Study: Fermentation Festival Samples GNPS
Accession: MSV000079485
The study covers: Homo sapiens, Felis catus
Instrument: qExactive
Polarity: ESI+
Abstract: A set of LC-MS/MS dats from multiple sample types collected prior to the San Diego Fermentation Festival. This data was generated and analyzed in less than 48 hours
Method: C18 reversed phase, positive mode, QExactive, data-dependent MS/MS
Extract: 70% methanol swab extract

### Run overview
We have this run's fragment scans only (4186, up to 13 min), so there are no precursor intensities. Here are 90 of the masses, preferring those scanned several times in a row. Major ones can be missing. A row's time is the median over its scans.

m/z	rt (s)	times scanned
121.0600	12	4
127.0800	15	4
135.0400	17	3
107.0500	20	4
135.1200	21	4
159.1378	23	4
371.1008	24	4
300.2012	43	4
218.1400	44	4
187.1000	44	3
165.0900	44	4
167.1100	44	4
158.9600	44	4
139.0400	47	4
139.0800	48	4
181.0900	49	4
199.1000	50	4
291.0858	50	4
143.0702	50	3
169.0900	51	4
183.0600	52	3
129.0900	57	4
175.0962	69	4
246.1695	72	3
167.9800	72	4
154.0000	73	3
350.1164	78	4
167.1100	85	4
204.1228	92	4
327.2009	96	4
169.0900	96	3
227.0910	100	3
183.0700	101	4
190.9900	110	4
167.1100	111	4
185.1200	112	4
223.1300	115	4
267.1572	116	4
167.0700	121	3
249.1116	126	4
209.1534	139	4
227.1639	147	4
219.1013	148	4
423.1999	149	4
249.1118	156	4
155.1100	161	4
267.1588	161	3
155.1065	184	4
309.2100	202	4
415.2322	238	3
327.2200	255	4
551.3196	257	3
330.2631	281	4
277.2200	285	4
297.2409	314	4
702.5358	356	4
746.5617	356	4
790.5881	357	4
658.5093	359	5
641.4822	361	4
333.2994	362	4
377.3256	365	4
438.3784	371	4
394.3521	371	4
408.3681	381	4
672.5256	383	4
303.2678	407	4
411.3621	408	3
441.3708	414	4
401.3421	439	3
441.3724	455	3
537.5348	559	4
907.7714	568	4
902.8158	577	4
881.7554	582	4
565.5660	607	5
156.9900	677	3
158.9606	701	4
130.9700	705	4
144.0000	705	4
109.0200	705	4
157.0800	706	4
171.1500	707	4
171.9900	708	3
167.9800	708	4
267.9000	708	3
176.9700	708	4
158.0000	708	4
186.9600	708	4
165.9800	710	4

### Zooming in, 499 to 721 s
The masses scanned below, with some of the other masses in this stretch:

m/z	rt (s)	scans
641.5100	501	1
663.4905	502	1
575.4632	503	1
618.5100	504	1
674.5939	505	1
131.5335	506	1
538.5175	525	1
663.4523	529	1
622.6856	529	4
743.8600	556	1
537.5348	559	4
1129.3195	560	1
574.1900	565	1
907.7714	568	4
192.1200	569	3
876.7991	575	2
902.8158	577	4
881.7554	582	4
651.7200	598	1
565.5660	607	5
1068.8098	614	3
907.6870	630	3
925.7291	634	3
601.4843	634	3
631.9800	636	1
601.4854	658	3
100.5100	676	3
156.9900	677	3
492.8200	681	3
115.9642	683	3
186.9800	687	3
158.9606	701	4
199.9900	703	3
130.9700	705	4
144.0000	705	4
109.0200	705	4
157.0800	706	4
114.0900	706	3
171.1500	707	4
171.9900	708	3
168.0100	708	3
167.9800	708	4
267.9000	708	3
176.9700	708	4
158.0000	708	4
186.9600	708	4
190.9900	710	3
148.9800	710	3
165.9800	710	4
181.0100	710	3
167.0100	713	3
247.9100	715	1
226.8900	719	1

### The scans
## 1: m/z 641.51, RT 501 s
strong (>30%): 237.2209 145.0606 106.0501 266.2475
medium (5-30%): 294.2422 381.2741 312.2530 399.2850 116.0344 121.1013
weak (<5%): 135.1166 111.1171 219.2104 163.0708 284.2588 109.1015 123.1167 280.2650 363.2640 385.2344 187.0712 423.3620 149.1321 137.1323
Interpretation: Low-mass fragments fit 145.0606 C5H9N2O3+, 116.0344 C4H6NO3+, 106.0501 C3H8NO3+. Formula: undetermined. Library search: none.

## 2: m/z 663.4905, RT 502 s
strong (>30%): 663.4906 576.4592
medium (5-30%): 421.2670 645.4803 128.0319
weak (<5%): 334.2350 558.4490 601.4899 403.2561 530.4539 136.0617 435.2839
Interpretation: Low-mass fragments fit 136.0617 C5H6N5+. Formula: undetermined. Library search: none.

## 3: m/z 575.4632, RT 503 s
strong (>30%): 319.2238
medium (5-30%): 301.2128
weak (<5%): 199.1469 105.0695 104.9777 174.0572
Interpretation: Formula: undetermined. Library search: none.

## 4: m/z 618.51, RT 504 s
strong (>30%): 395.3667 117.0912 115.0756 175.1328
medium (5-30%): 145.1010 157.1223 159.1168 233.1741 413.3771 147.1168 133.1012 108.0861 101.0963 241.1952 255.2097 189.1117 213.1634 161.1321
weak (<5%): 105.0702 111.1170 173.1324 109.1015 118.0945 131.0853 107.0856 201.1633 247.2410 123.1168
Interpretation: Low-mass fragments fit 161.1321 C12H17+, 159.1168 C12H15+, 157.1223 C9H17O2+, 147.1168 C11H15+, 145.1010 C11H13+, 133.1012 C10H13+, 117.0912 C6H13O2+, 115.0756 C6H11O2+, 101.0963 C6H13O+. Formula: undetermined. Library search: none.

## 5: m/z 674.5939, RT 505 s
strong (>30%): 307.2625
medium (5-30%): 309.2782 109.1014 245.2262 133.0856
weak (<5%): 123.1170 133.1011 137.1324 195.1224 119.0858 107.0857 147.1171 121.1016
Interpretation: Low-mass fragments fit 133.0856 C6H13O3+, 109.1014 C8H13+. Formula: undetermined. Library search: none.

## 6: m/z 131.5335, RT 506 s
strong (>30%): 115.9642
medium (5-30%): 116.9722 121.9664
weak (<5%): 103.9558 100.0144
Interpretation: Reads as inorganic or metal-containing ion.

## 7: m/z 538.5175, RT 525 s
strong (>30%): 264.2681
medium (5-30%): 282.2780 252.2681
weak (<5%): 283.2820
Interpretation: Lipid: Cer 18:1;O2/16:0 (C34H67NO3, [M+H]+). Double-bond positions are not determined.
Peaks:
264.2681 C18H34N+
252.2681 C17H34N+

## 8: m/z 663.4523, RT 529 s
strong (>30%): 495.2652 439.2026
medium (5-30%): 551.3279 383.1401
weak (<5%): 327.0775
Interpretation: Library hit: Tris(2,4-di-tert-butylphenyl)phosphate; C42H63O4P; [M+H]+; CC(C)(C)c1ccc(OP(=O)(Oc2ccc(C(C)(C)C)cc2C(C)(C)C)Oc2ccc(C(C)(C)C)cc2C(C)(C)C)c(C(C)(C)C)c1. Isomers are not excluded. Class: Organic phosphoric acids and derivatives.
Peaks:
551.3279 C34H48O4P+
495.2652 C30H40O4P+
439.2026 C26H32O4P+
383.1401 C22H24O4P+

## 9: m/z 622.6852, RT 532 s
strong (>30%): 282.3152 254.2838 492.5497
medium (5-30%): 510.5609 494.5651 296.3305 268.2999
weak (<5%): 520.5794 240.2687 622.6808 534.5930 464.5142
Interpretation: Formula: undetermined. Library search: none.

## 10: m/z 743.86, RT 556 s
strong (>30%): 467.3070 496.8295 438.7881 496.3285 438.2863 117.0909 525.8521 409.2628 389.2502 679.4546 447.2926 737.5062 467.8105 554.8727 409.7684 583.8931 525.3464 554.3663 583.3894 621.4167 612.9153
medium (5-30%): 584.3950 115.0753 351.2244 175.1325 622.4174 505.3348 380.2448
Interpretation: Low-mass fragments fit 117.0909 C6H13O2+, 115.0753 C6H11O2+. Formula: undetermined. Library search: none.

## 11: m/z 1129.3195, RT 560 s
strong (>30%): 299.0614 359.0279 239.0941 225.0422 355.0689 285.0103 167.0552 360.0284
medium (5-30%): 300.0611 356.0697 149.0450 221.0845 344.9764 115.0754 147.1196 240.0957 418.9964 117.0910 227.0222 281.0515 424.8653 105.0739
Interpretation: Reads as siloxane background ion.

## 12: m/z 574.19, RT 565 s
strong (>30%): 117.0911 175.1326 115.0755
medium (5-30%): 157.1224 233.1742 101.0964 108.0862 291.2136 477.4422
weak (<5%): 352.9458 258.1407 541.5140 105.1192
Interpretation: Low-mass fragments fit 157.1224 C9H17O2+, 117.0911 C6H13O2+, 115.0755 C6H11O2+, 101.0964 C6H13O+. Formula: undetermined. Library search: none.

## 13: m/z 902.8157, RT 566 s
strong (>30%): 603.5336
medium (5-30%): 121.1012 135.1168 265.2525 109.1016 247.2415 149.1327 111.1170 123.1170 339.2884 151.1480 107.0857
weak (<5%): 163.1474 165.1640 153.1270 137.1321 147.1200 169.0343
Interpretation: [M+NH4]+ of TG 54:3, C57H104O6 (rule-based lipid annotation). Sum composition; the individual chains are not resolved.
Peaks:
603.5336 C39H71O4+
339.2884 C21H39O3+
265.2525 C18H33O+
247.2415 C18H31+
163.1474 C12H19+
151.1480 C11H19+
149.1327 C11H17+
135.1168 C10H15+
123.1170 C9H15+
111.1170 C8H15+
109.1016 C8H13+
107.0857 C8H11+

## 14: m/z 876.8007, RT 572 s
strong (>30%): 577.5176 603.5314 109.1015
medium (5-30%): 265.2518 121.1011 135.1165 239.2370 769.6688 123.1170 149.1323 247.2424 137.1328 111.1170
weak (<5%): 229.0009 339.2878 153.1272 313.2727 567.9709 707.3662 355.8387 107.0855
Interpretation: triacylglycerol; TG 52:2; C55H102O6; [M+NH4]+. Only the total of carbons and double bonds is known.
Peaks:
577.5176 C37H69O4+
265.2518 C18H33O+
247.2424 C18H31+
239.2370 C16H31O+
153.1272 C10H17O+
149.1323 C11H17+
137.1328 C10H17+
135.1165 C10H15+
123.1170 C9H15+
111.1170 C8H15+
109.1015 C8H13+

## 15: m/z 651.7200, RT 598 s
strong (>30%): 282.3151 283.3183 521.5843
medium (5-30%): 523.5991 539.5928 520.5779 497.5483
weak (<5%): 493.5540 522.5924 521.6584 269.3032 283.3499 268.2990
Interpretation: Tentative composition C44H92NO+. What was isolated is the M+1 isotope of that ion.

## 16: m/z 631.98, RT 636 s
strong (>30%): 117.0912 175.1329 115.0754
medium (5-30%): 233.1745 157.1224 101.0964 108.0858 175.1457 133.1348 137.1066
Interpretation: Low-mass fragments fit 157.1224 C9H17O2+, 117.0912 C6H13O2+, 115.0754 C6H11O2+, 101.0964 C6H13O+. Formula: undetermined. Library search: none.

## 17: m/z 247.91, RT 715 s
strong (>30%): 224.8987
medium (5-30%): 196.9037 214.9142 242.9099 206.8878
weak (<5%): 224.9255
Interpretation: Reads as inorganic or metal-containing ion.

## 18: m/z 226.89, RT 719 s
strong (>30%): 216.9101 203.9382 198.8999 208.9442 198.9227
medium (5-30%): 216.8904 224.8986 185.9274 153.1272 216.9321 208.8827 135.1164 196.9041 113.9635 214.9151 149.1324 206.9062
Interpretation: Reads as inorganic or metal-containing ion.

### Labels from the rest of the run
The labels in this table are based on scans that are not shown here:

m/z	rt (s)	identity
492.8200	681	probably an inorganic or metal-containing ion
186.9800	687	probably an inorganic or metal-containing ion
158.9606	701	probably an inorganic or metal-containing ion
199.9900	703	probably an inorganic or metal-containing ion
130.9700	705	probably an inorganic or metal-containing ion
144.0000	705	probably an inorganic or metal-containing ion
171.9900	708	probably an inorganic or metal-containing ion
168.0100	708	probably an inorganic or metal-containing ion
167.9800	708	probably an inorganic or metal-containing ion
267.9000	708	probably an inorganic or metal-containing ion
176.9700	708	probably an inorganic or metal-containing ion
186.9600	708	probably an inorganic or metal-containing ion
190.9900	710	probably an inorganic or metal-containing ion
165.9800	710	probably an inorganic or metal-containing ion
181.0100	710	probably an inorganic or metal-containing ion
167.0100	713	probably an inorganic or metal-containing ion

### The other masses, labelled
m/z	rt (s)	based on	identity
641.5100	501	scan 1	not assigned
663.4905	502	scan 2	not assigned
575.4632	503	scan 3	not assigned
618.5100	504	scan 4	not assigned
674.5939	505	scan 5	not assigned
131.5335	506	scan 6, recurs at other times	probably an inorganic or metal-containing ion (perhaps background, or a peak's tail)
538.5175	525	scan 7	Cer 18:1;O2/16:0, C34H67NO3 [M+H]+
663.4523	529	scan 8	putatively Tris(2,4-di-tert-butylphenyl)phosphate, C42H63O4P [M+H]+, usually a lab contaminant
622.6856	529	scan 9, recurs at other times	not assigned (perhaps background, or a peak's tail)
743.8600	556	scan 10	not assigned
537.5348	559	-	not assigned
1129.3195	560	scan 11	probably a siloxane background ion
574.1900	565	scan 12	not assigned
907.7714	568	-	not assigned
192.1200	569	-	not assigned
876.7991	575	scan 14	TG 52:2, C55H102O6 [M+NH4]+
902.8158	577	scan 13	TG 54:3, C57H104O6 [M+NH4]+
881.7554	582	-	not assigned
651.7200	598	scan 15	perhaps an isotope peak of C44H92NO+
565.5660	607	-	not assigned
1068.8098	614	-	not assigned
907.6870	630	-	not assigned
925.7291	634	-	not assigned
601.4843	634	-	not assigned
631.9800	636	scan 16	not assigned
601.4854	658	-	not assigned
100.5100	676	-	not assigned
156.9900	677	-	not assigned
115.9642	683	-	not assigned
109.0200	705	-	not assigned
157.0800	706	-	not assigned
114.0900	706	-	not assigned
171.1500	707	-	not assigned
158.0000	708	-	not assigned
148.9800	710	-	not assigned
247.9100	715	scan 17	probably an inorganic or metal-containing ion
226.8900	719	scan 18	probably an inorganic or metal-containing ion